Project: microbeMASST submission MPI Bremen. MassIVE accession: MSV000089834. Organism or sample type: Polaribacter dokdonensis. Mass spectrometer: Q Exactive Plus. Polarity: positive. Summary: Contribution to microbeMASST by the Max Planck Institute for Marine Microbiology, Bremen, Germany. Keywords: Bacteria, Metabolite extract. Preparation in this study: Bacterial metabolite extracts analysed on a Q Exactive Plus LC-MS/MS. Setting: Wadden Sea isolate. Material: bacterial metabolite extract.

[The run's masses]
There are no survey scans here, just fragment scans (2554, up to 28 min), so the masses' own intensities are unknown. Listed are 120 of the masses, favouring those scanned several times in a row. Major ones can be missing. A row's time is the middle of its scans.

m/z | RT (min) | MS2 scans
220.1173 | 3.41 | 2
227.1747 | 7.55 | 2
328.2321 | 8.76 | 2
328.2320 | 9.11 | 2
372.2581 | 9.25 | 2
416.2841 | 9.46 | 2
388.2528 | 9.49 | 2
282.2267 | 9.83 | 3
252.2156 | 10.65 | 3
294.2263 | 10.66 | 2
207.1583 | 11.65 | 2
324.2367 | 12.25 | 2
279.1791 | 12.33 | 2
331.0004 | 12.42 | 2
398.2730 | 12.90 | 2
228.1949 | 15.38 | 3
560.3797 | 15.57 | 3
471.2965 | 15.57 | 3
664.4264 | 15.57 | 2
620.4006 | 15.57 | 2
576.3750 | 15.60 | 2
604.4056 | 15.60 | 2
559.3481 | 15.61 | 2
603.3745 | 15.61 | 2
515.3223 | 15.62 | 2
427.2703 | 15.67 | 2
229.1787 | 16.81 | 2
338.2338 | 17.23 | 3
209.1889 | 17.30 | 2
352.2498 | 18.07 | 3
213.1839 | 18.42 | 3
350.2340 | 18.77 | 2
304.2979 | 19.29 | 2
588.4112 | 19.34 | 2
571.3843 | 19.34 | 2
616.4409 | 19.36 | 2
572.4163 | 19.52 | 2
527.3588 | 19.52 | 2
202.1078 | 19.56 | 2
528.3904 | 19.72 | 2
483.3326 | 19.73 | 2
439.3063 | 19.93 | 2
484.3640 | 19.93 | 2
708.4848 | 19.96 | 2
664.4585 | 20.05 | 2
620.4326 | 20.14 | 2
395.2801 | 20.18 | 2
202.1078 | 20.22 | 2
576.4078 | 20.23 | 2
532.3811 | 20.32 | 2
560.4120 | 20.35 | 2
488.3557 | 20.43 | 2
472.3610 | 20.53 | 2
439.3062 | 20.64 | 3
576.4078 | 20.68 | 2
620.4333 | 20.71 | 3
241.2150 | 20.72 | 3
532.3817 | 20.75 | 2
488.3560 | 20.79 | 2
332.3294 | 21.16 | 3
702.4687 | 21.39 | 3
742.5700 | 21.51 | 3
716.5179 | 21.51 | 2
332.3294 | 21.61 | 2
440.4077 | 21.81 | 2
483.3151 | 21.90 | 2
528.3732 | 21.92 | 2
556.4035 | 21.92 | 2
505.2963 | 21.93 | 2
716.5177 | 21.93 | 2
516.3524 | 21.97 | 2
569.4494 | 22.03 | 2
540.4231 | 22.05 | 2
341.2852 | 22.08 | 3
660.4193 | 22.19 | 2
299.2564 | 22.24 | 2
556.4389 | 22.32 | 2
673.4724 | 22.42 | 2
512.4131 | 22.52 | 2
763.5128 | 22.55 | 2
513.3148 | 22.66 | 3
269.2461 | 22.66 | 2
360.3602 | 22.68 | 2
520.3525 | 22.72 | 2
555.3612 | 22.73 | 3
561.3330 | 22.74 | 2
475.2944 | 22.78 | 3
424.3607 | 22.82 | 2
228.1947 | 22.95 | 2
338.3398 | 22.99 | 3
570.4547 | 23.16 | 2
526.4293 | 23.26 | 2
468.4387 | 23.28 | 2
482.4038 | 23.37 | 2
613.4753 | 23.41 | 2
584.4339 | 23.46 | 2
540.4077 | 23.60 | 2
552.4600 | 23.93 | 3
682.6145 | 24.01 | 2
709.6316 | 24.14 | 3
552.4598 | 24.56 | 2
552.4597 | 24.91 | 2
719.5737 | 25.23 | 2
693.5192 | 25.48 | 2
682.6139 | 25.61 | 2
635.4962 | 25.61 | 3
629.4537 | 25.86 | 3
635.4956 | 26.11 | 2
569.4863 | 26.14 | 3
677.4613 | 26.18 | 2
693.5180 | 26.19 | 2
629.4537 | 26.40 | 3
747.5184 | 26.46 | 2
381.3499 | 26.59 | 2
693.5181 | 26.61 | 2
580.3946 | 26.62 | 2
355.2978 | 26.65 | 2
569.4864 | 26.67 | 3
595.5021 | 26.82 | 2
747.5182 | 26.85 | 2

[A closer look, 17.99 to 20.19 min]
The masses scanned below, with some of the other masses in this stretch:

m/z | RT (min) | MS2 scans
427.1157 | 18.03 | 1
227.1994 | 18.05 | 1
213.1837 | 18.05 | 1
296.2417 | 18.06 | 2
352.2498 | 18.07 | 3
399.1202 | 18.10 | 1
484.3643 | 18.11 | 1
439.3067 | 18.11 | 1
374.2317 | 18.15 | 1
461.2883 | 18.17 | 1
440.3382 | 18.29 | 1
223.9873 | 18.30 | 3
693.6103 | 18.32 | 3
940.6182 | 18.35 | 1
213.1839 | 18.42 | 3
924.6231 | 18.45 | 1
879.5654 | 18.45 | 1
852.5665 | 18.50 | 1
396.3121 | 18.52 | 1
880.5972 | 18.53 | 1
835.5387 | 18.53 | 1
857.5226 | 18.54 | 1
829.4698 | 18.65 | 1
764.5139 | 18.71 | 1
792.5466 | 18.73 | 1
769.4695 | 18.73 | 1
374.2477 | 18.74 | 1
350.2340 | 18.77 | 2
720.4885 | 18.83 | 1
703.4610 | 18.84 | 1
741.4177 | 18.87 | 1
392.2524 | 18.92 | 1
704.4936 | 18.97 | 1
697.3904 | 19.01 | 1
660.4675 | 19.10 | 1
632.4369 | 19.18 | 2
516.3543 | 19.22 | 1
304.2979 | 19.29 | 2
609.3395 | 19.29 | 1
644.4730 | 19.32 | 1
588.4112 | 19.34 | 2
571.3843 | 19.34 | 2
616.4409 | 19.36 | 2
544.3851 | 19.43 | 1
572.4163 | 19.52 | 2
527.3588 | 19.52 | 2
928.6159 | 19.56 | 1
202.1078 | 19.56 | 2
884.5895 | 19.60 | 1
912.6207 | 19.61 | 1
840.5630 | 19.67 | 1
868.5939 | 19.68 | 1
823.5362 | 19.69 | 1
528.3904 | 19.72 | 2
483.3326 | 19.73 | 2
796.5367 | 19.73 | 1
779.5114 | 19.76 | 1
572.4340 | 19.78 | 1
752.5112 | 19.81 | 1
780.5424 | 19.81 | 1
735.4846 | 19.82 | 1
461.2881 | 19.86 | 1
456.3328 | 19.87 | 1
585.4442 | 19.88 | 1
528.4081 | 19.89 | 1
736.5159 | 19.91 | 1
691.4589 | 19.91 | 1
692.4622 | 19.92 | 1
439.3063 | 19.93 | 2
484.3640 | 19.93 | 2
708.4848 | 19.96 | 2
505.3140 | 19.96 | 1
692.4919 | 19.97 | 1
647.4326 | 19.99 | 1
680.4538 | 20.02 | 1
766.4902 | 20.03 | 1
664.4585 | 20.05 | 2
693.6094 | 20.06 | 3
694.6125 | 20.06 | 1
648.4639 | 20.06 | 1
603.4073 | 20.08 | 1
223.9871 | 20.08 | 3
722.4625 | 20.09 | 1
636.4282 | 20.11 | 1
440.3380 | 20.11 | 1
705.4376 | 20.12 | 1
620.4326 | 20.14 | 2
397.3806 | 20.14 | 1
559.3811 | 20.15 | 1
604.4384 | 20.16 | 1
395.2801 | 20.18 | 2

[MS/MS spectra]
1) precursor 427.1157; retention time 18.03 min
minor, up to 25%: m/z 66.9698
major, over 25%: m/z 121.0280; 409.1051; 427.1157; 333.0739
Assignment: Tentative composition C26H19O6+. (p = 0.56)

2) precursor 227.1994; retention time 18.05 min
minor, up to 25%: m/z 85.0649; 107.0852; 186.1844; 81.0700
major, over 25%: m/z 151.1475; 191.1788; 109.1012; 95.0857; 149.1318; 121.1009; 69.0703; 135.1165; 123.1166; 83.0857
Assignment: C14H27O2+; most likely C14H26O2 as [M+H]+. No structure assigned. (p = 0.95)

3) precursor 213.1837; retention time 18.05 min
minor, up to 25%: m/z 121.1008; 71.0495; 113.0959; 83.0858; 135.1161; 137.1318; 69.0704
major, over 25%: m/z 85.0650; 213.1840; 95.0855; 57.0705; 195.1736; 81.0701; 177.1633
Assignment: C13H25O2+; most likely C13H24O2 as [M+H]+. No structure assigned. (p = 0.90).
Chance of each structure for C13H24O2 [M+H]+: CCCCC(=O)CCCCCCC(C)=O (in silico), p=0.07 | other, p=0.93

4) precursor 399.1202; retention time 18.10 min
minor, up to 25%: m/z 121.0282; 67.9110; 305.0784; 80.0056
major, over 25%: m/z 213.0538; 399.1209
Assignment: C25H19O5+; most likely C25H18O5 as [M+H]+. No structure assigned. (p = 0.72). Likely class: Benzene and substituted derivatives.
Chance of each structure for C25H18O5 [M+H]+: bis[4-(2-hydroxyphenoxy)phenyl]methanone, O=C(c1ccc(Oc2ccccc2O)cc1)c1ccc(Oc2ccccc2O)cc1, p=0.13 | bis[4-(4-hydroxyphenoxy)phenyl]methanone, O=C(c1ccc(Oc2ccc(O)cc2)cc1)c1ccc(Oc2ccc(O)cc2)cc1, p=0.12 | other, p=0.75

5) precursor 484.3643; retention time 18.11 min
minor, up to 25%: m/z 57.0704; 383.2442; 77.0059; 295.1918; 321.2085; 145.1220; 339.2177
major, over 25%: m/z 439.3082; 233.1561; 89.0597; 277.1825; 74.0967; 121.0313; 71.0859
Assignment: Precursor loses C2H7N to 439.3082. Fragments with one fitting formula: 145.1220 C8H17O2+, 89.0597 C4H9O2+, 74.0967 C4H12N+, 71.0859 C5H11+, 57.0704 C4H9+. Often a marker: 89.0597 (polyethylene glycol unit); isomers are possible. No formula scored well. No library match.

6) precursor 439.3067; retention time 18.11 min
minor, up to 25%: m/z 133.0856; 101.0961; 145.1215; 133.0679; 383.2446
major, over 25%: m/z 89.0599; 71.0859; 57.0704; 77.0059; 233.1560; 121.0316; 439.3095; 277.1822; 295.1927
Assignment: C22H47O6S+; most likely C22H46O6S as [M+H]+. No structure assigned. (p = 0.77).
Chance of each structure for C22H46O6S [M+H]+: CCCCCCCCS(=O)CCOCCOCCOCCOCCOCCCC (in silico), p=0.15 | other, p=0.85

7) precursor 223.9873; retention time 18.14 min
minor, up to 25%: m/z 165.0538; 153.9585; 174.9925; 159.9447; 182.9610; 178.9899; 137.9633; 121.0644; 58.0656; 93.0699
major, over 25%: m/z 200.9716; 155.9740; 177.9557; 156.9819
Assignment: Reads as inorganic or metal-containing ion. (p = 0.80)

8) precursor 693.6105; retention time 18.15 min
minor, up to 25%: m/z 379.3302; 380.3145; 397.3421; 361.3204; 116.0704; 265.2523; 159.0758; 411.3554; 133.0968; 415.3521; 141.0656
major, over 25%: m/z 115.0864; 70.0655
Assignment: C42H81N2O5+; most likely C42H80N2O5 as [M+H]+. No structure assigned. (p = 0.98). Likely class: Carboxylic acids and derivatives.
Chance of each structure for C42H80N2O5 [M+H]+: CCCCCCCCCCCCCCCC(CC(=O)NC(CCCN)C(=O)O)OC(=O)CCCCCCCCCC1CC1CCCCCC, p=0.24 | CCCCCCCCCC=CCCCCCCCC(=O)OC(CCCCCCCCC)CCCCCCCC(=O)NC(CCCN)C(=O)O, p=0.03 | CCCCCCCCC=CCCCCCCCCC(=O)OC(CCCCCCCCCCCCCCC)CC(=O)NC(CCCN)C(=O)O (in silico), p=0.03 | other, p=0.70

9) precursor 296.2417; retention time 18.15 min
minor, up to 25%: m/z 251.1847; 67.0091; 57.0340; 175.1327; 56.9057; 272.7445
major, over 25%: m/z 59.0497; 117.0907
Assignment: Precursor loses C2H7N to 251.1847. C14H34NO5+; most likely C14H30O5 as [M+NH4]+. No structure assigned. (p = 0.70).
Chance of each structure for C14H30O5 [M+NH4]+: CCOCC(C)OCC(C)OCC(C)OCC(C)O, p=0.27 | 2-[2-[2-(2-ethoxypropoxy)propoxy]propoxy]propan-1-ol, CCOC(C)COC(C)COC(C)COC(C)CO, p=0.08 | CCOCCCOCCCOCCCOCCCO (in silico), p=0.03 | other, p=0.62

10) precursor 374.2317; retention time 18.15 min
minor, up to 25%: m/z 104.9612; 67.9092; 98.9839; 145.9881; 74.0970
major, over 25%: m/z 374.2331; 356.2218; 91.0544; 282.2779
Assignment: Precursor loses H2O to 356.2218. Tentative composition C22H32NO4+. May be an in-source fragment. (p = 0.54)

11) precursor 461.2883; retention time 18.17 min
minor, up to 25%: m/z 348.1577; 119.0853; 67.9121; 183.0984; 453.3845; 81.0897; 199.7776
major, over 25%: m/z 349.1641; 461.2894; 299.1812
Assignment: Elutes with scan 6, and the two masses fit one molecule, C22H46O6S, as [M+H]+ there and [M+Na]+ here. So this ion is probably C22H46NaO6S+.

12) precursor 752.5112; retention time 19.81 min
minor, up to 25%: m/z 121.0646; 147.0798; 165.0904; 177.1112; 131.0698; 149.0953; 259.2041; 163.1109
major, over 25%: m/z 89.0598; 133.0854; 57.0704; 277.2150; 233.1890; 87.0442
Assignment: Likely CC(C)(C)CC(C)(C)c1ccc(OCCOCCOCCOCCOCCOCCOCCOCCOCCOCCOCCOCCO)cc1 (C38H70O13, [M+NH4]+). (p = 0.75). Likely class: Benzene and substituted derivatives.
Chance of each structure for C38H70O13 [M+NH4]+: CC(C)(C)CC(C)(C)c1ccc(OCCOCCOCCOCCOCCOCCOCCOCCOCCOCCOCCOCCO)cc1, p=0.75 | CCCCCCCCc1ccc(OCCOCCOCCOCCOCCOCCOCCOCCOCCOCCOCCOCCO)cc1, p=0.04 | other, p=0.21

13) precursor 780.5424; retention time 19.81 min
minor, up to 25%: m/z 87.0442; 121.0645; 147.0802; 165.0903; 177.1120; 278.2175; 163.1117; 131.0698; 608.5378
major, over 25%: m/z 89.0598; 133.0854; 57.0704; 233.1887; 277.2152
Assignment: C40H78NO13+; most likely C40H74O13 as [M+NH4]+. No structure assigned. (p = 0.89). Likely class: Benzene and substituted derivatives.
Chance of each structure for C40H74O13 [M+NH4]+: CCOCCOCCOCCOCCOCCOCCOCCOCCOCCOCCOCCOCCOc1ccc(C(C)(C)CC(C)(C)C)cc1 (in silico), p=0.16 | other, p=0.84

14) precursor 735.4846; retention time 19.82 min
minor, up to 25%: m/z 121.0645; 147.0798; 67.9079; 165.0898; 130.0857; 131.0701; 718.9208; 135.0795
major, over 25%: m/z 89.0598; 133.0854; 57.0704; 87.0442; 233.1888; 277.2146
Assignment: Appears at about the same time as scan 12, and the two masses fit one molecule, C38H70O13, as [M+NH4]+ there and [M+H]+ here. Tentatively CC(C)(C)CC(C)(C)c1ccc(OCCOCCOCCOCCOCCOCCOCCOCCOCCOCCOCCOCCO)cc1 (C38H70O13, [M+H]+). (p = 0.53). Likely class: Benzene and substituted derivatives.
Chance of each structure for C38H70O13 [M+H]+: CC(C)(C)CC(C)(C)c1ccc(OCCOCCOCCOCCOCCOCCOCCOCCOCCOCCOCCOCCO)cc1, p=0.53 | CCCCCCCCc1ccc(OCCOCCOCCOCCOCCOCCOCCOCCOCCOCCOCCOCCO)cc1, p=0.06 | other, p=0.41

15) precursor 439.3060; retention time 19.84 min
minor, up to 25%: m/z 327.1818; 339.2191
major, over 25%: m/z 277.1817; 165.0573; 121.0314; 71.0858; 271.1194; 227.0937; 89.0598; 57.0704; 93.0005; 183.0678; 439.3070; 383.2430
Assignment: Fragments with one fitting formula: 89.0598 C4H9O2+, 71.0858 C5H11+, 57.0704 C4H9+. Often a marker: 89.0598 (polyethylene glycol unit); isomers are possible. Formula candidates: C22H47O6S+ 0.08. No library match.

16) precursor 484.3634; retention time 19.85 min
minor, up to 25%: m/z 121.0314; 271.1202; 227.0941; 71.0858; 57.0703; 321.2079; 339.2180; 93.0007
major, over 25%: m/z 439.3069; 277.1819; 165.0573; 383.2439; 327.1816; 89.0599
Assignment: Precursor loses C2H7N to 439.3069. Fragments with one fitting formula: 89.0599 C4H9O2+, 71.0858 C5H11+, 57.0703 C4H9+. Often a marker: 89.0599 (polyethylene glycol unit); isomers are possible. No formula scored well. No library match.

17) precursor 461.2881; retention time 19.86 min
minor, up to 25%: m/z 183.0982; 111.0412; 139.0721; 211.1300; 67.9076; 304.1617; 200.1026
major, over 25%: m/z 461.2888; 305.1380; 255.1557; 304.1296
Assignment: Tentative composition C22H46NaO6S+. (p = 0.58)

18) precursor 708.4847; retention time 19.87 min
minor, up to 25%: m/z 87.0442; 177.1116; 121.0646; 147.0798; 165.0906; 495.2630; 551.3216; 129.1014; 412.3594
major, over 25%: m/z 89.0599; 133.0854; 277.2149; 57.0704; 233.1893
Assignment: Likely Octoxynol-11, CC(C)(C)CC(C)(C)c1ccc(OCCOCCOCCOCCOCCOCCOCCOCCOCCOCCOCCO)cc1 (C36H66O12, [M+NH4]+). (p = 0.75).
Chance of each structure for C36H66O12 [M+NH4]+: Octoxynol-11, CC(C)(C)CC(C)(C)c1ccc(OCCOCCOCCOCCOCCOCCOCCOCCOCCOCCOCCO)cc1, p=0.75 | CCCCCCCCc1ccc(OCCOCCOCCOCCOCCOCCOCCOCCOCCOCCOCCO)cc1, p=0.03 | other, p=0.22

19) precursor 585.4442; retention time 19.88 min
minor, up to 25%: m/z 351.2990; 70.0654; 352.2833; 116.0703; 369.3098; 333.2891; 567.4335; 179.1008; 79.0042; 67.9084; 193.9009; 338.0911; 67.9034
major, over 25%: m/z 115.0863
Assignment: C32H61N2O7+; most likely C32H60N2O7 as [M+H]+. No structure assigned. (p = 0.76) Likely class: Carboxylic acids and derivatives.

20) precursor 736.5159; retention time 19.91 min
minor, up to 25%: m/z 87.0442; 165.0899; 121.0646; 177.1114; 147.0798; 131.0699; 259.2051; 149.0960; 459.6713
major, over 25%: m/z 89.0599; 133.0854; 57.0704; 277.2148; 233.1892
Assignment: Tentative composition C38H74NO12+. (p = 0.57).
Chance of each structure for C38H70O12 [M+NH4]+: CCOCCOCCOCCOCCOCCOCCOCCOCCOCCOCCOCCOc1ccc(C(C)(C)CC(C)(C)C)cc1 (in silico), p=0.17 | other, p=0.83

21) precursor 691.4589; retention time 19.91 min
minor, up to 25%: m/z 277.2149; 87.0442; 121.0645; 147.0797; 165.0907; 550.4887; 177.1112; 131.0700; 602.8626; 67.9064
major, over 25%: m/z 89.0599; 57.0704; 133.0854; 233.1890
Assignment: Appears at about the same time as scan 18, and the two masses fit one molecule, C36H66O12, as [M+NH4]+ there and [M+H]+ here. Tentatively Octoxynol-11, CC(C)(C)CC(C)(C)c1ccc(OCCOCCOCCOCCOCCOCCOCCOCCOCCOCCOCCO)cc1 (C36H66O12, [M+H]+). (p = 0.53). Likely class: Benzene and substituted derivatives.
Chance of each structure for C36H66O12 [M+H]+: Octoxynol-11, CC(C)(C)CC(C)(C)c1ccc(OCCOCCOCCOCCOCCOCCOCCOCCOCCOCCOCCO)cc1, p=0.53 | CCCCCCCCc1ccc(OCCOCCOCCOCCOCCOCCOCCOCCOCCOCCOCCO)cc1, p=0.05 | other, p=0.42

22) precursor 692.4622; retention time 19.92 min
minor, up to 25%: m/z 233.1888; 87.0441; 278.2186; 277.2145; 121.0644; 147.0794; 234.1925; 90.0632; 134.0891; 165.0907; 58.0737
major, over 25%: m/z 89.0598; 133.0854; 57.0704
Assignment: Tentative composition C36H67O12+. What was isolated is the M+1 isotope of that ion. (p = 0.89)

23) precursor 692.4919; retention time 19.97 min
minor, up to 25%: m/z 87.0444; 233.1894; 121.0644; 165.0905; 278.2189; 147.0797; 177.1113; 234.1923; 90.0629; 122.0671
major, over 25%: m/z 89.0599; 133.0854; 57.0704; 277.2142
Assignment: Fragments with one fitting formula: 121.0644 C8H9O+, 89.0599 C4H9O2+, 87.0444 C4H7O2+, 57.0704 C4H9+. Often a marker: 89.0599 (polyethylene glycol unit); isomers are possible. No formula scored well. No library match.

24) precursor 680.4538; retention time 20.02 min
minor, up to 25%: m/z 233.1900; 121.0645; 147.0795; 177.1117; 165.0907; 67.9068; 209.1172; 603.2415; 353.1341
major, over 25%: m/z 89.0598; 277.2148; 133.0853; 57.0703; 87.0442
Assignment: Tentative composition C34H66NO12+. (p = 0.58)

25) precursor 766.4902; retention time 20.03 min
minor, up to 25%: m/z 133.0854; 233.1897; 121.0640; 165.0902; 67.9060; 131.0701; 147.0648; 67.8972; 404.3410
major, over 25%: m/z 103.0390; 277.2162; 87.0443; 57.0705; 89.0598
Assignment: C38H72NO14+; most likely C38H68O14 as [M+NH4]+. No structure assigned. (p = 0.98). Likely class: Benzene and substituted derivatives.
Chance of each structure for C38H68O14 [M+NH4]+: CCCCCCCCc1ccc(OCCOCCOCCOCCOCCOCCOCCOCCOCCOCCOCCOCC(=O)O)cc1, p=0.16 | CC(C)(C)CC(C)(C)c1ccc(OCCOCCOCCOCCOCCOCCOCCOCCOCCOCCOCCOCC(=O)O)cc1 (in silico), p=0.16 | other, p=0.68

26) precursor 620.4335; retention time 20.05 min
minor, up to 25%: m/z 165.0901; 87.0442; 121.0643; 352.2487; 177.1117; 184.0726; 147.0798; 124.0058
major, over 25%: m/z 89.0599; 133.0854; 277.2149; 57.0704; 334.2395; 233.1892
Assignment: Level 3: related to the [M+NH4]+ ion of Nonoxynol-9, CCCCCCCCCc1ccc(OCCOCCOCCOCCOCCOCCOCCOCCOCCO)cc1, with -CH2 (-14.0157 Da). 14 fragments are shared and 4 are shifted. Formula C32H58O10, [M+NH4]+. Likely change: one CH2 fewer (demethylated form or lower homolog). The link is tentative.

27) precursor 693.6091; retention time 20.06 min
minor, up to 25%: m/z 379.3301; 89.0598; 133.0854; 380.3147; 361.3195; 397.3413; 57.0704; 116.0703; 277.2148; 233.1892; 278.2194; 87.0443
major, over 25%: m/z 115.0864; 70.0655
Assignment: C42H81N2O5+; most likely C42H80N2O5 as [M+H]+. No structure assigned. (p = 0.96). Likely class: Carboxylic acids and derivatives.
Chance of each structure for C42H80N2O5 [M+H]+: CCCCCCCCCCCCCCCC(CC(=O)NC(CCCN)C(=O)O)OC(=O)CCCCCCCCCC1CC1CCCCCC, p=0.24 | CCCCCCCCCC=CCCCCCCCC(=O)OC(CCCCCCCCC)CCCCCCCC(=O)NC(CCCN)C(=O)O, p=0.03 | CCCCCCCCC=CCCCCCCCCC(=O)OC(CCCCCCCCCCCCCCC)CC(=O)NC(CCCN)C(=O)O (in silico), p=0.03 | other, p=0.70

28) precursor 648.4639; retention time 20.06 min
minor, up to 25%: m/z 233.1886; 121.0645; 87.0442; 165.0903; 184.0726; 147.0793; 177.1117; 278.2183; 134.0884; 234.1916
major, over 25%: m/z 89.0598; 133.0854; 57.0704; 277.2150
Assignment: C34H66NO10+; most likely C34H62O10 as [M+NH4]+. No structure assigned. (p = 0.95). Likely class: Benzene and substituted derivatives.
Chance of each structure for C34H62O10 [M+NH4]+: CCOCCOCCOCCOCCOCCOCCOCCOCCOCCOc1ccc(C(C)(C)CC(C)(C)C)cc1 (in silico), p=0.19 | other, p=0.81

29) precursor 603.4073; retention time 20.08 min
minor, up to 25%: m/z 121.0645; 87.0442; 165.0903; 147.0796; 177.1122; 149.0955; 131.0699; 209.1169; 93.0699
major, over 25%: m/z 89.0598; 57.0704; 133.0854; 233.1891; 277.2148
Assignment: Elutes with scan 26, and together they fit one molecule, C32H58O10, as [M+NH4]+ there and [M+H]+ here. Tentatively Igepal CA, CC(C)(C)CC(C)(C)c1ccc(OCCOCCOCCOCCOCCOCCOCCOCCOCCO)cc1 (C32H58O10, [M+H]+). (p = 0.58). Likely class: Benzene and substituted derivatives.
Chance of each structure for C32H58O10 [M+H]+: Igepal CA, CC(C)(C)CC(C)(C)c1ccc(OCCOCCOCCOCCOCCOCCOCCOCCOCCO)cc1, p=0.58 | other, p=0.42

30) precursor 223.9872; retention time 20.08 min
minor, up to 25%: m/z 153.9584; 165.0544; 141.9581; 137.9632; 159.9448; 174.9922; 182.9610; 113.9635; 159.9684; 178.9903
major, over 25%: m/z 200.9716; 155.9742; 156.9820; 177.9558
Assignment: Reads as inorganic or metal-containing ion. (p = 0.80)

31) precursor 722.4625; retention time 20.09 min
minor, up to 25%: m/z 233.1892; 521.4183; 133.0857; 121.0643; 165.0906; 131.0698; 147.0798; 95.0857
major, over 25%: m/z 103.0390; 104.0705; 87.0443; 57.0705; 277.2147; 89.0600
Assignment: Ion formula C36H68NO13+; adduct and structure open. (p = 0.98)

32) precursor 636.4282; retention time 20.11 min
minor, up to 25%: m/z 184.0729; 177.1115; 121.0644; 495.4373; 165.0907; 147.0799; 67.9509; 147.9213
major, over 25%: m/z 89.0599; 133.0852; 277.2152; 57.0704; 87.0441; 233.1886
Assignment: Tentative composition C32H62NO11+. (p = 0.61)

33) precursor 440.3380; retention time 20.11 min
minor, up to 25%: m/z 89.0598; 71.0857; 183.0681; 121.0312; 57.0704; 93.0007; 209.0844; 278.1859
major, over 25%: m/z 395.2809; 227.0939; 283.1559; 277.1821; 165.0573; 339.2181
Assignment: Precursor loses C2H7N to 395.2809. Fragments with one fitting formula: 89.0598 C4H9O2+, 71.0857 C5H11+, 57.0704 C4H9+. Often a marker: 89.0598 (polyethylene glycol unit); isomers are possible. No formula scored well. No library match.

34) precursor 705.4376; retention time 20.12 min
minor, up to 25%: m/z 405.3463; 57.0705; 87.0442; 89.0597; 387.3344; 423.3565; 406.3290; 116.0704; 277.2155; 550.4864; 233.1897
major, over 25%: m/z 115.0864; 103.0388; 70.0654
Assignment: Fragments with one fitting formula: 115.0864 C5H11N2O+, 103.0388 C4H7O3+, 87.0442 C4H7O2+, 70.0654 C4H8N+, 57.0705 C4H9+. Often a marker: 70.0654 (proline immonium); isomers are possible. No formula scored well. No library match.

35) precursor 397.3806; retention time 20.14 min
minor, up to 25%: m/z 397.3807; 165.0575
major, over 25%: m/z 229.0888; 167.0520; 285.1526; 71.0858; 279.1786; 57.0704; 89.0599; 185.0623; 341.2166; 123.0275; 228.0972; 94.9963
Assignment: Ion formula C29H49+; adduct and structure open. This scan alone may not settle the call. Much of the strong signal is not assigned to this ion.

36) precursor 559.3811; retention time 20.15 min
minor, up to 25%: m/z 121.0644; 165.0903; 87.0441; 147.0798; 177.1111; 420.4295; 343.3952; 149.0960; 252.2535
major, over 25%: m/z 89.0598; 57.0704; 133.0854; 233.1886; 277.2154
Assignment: Likely Anapoe-X-114, CC(C)(C)CC(C)(C)c1ccc(OCCOCCOCCOCCOCCOCCOCCOCCO)cc1 (C30H54O9, [M+H]+). (p = 0.70).
Chance of each structure for C30H54O9 [M+H]+: Anapoe-X-114, CC(C)(C)CC(C)(C)c1ccc(OCCOCCOCCOCCOCCOCCOCCOCCO)cc1, p=0.70 | other, p=0.30

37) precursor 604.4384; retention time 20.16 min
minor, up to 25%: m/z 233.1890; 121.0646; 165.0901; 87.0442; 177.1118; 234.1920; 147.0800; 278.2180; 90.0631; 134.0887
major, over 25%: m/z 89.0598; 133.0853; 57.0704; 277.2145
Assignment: C32H62NO9+; most likely C32H58O9 as [M+NH4]+. No structure assigned. (p = 0.95).
Chance of each structure for C32H58O9 [M+NH4]+: CCOCCOCCOCCOCCOCCOCCOCCOCCOc1ccc(C(C)(C)CC(C)(C)C)cc1 (in silico), p=0.18 | other, p=0.82

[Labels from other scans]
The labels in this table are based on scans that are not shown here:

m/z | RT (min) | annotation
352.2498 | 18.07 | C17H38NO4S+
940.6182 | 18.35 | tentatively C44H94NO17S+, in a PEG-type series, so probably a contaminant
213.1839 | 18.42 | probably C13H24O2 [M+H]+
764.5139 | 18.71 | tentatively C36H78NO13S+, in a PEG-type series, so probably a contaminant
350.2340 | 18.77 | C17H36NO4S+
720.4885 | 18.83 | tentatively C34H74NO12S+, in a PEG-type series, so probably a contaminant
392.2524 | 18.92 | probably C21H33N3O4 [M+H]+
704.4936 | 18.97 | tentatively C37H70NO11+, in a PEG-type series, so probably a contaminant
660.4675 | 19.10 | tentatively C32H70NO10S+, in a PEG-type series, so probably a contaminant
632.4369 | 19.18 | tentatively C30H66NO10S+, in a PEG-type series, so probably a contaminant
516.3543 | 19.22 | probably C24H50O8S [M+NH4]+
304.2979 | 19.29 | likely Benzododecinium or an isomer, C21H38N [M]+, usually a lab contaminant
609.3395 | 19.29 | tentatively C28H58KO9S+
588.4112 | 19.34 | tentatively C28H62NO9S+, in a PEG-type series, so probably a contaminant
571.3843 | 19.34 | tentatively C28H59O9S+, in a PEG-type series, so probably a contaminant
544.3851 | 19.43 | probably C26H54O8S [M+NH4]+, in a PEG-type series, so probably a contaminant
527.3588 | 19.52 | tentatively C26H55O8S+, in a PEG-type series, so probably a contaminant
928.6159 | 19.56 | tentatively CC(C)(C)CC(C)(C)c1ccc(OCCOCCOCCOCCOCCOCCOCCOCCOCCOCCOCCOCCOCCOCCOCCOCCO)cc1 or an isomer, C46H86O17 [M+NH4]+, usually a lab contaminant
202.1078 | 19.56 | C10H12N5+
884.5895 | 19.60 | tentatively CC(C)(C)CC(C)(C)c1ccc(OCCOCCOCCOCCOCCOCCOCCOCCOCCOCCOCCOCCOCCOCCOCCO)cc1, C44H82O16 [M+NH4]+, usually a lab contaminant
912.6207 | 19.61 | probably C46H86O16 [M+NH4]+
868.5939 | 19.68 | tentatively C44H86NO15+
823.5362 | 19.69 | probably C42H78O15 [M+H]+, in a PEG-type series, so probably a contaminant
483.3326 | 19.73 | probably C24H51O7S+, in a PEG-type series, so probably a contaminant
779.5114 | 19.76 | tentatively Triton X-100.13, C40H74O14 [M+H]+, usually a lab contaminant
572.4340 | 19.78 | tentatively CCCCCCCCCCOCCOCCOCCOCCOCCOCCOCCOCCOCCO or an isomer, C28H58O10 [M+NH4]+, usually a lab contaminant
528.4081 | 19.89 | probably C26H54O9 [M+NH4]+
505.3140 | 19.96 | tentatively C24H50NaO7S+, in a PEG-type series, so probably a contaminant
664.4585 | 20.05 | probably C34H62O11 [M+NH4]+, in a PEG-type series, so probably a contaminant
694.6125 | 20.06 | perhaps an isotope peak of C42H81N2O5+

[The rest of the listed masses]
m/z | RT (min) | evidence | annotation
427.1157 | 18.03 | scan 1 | tentatively C26H19O6+
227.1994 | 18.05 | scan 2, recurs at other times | probably C14H26O2 [M+H]+ (perhaps background, or a peak's tail)
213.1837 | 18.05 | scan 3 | probably C13H24O2 [M+H]+
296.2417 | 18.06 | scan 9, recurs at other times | probably C14H30O5 [M+NH4]+ (perhaps background, or a peak's tail)
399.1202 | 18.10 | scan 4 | probably C25H18O5 [M+H]+
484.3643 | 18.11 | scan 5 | no label
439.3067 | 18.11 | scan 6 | probably C22H46O6S [M+H]+
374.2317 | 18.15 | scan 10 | tentatively C22H32NO4+
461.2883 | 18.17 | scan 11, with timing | probably [M+Na]+ of the molecule that gives 439.3067 (C22H46O6S)
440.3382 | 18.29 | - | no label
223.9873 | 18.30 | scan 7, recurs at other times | probably an inorganic or metal-containing ion (perhaps background, or a peak's tail)
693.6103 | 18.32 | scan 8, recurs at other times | probably C42H80N2O5 [M+H]+ (perhaps background, or a peak's tail)
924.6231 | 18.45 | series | probably a PEG-type polymer or detergent, in a series with steps of C2H4O
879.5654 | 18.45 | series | probably a PEG-type polymer or detergent, in a series with steps of C2H4O
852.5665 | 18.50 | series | probably a PEG-type polymer or detergent, in a series with steps of C2H4O
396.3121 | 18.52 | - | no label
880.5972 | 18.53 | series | probably a PEG-type polymer or detergent, in a series with steps of C2H4O
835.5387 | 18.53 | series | probably a PEG-type polymer or detergent, in a series with steps of C2H4O
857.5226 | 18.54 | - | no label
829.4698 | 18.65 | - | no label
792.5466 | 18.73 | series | probably a PEG-type polymer or detergent, in a series with steps of C2H4O
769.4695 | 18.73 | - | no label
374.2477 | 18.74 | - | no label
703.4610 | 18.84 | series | probably a PEG-type polymer or detergent, in a series with steps of C2H4O
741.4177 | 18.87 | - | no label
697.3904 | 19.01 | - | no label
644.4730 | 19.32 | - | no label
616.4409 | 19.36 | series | probably a PEG-type polymer or detergent, in a series with steps of C2H4O
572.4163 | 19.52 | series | probably a PEG-type polymer or detergent, in a series with steps of C2H4O
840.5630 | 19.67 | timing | probably [M+NH4]+ of the molecule that gives 823.5362 (C42H78O15), in a PEG-type series, so probably a contaminant
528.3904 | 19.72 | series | probably a PEG-type polymer or detergent, in a series with steps of C2H4O
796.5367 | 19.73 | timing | probably [M+NH4]+ of the molecule that gives 779.5114 (tentatively Triton X-100.13), usually a lab contaminant
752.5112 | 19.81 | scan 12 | likely CC(C)(C)CC(C)(C)c1ccc(OCCOCCOCCOCCOCCOCCOCCOCCOCCOCCOCCOCCO)cc1, C38H70O13 [M+NH4]+, usually a lab contaminant
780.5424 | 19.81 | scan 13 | probably C40H74O13 [M+NH4]+
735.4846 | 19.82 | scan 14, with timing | probably [M+H]+ of the molecule that gives 752.5112 (C38H70O13), usually a lab contaminant
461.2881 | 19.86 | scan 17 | tentatively C22H46NaO6S+, in a PEG-type series, so probably a contaminant
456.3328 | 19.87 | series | probably a PEG-type polymer or detergent, in a series with steps of C2H4O
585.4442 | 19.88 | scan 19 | probably C32H60N2O7 [M+H]+
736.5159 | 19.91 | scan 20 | tentatively C38H74NO12+
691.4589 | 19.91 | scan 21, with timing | probably [M+H]+ of the molecule that gives 708.4848 (likely Octoxynol-11), usually a lab contaminant
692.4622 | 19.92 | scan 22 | perhaps an isotope peak of C36H67O12+
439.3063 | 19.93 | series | probably a PEG-type polymer or detergent, in a series with steps of C2H4O
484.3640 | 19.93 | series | probably a PEG-type polymer or detergent, in a series with steps of C2H4O
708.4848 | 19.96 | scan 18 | likely Octoxynol-11, C36H66O12 [M+NH4]+, usually a lab contaminant
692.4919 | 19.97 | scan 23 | no label
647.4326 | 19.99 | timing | probably [M+H]+ of the molecule that gives 664.4585 (C34H62O11), in a PEG-type series, so probably a contaminant
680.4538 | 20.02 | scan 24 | tentatively C34H66NO12+
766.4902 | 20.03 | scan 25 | probably C38H68O14 [M+NH4]+
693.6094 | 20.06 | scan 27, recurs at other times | probably C42H80N2O5 [M+H]+ (perhaps background, or a peak's tail)
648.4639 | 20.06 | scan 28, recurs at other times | probably C34H62O10 [M+NH4]+ (perhaps background, or a peak's tail)
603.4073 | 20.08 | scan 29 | tentatively Igepal CA, C32H58O10 [M+H]+, usually a lab contaminant
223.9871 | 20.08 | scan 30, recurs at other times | probably an inorganic or metal-containing ion (perhaps background, or a peak's tail)
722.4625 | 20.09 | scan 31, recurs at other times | C36H68NO13+ (perhaps background, or a peak's tail)
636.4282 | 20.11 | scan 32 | tentatively C32H62NO11+
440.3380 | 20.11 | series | probably a PEG-type polymer or detergent, in a series with steps of C2H4O
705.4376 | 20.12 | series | probably a PEG-type polymer or detergent, in a series with steps of C2H4O
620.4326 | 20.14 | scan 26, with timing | probably [M+NH4]+ of the molecule that gives 603.4073 (tentatively Igepal CA), usually a lab contaminant
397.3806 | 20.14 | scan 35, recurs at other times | probably C29H49+ (the spectrum may be mixed) (perhaps background, or a peak's tail)
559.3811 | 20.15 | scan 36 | likely Anapoe-X-114, C30H54O9 [M+H]+, usually a lab contaminant
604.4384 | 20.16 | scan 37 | probably C32H58O9 [M+NH4]+, in a PEG-type series, so probably a contaminant
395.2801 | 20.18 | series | probably a PEG-type polymer or detergent, in a series with steps of C2H4O

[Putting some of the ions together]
- At 18.11 min, 2 masses probably come from one molecule, C22H46O6S: 439.3067 [M+H]+ and 461.2883 [M+Na]+.
- At 19.69 min, 2 masses probably come from one molecule, C42H78O15, in a PEG-type series, so probably a contaminant: 823.5362 [M+H]+ and 840.5630 [M+NH4]+.
- At 19.76 min, 2 masses probably come from one molecule, tentatively Triton X-100.13 (C40H74O14), usually a lab contaminant: 779.5114 [M+H]+ and 796.5367 [M+NH4]+.
- At 19.81 min, 2 masses probably come from one molecule, likely CC(C)(C)CC(C)(C)c1ccc(OCCOCCOCCOCCOCCOCCOCCOCCOCCOCCOCCOCCO)cc1 (C38H70O13), usually a lab contaminant: 752.5112 [M+NH4]+ and 735.4846 [M+H]+.
- At 19.96 min, 2 masses probably come from one molecule, likely Octoxynol-11 (C36H66O12), usually a lab contaminant: 708.4848 [M+NH4]+ and 691.4589 [M+H]+.
- At 20.05 min, 2 masses probably come from one molecule, C34H62O11, in a PEG-type series, so probably a contaminant: 664.4585 [M+NH4]+ and 647.4326 [M+H]+.
- At 20.08 min, 2 masses probably come from one molecule, tentatively Igepal CA (C32H58O10), usually a lab contaminant: 603.4073 [M+H]+ and 620.4326 [M+NH4]+.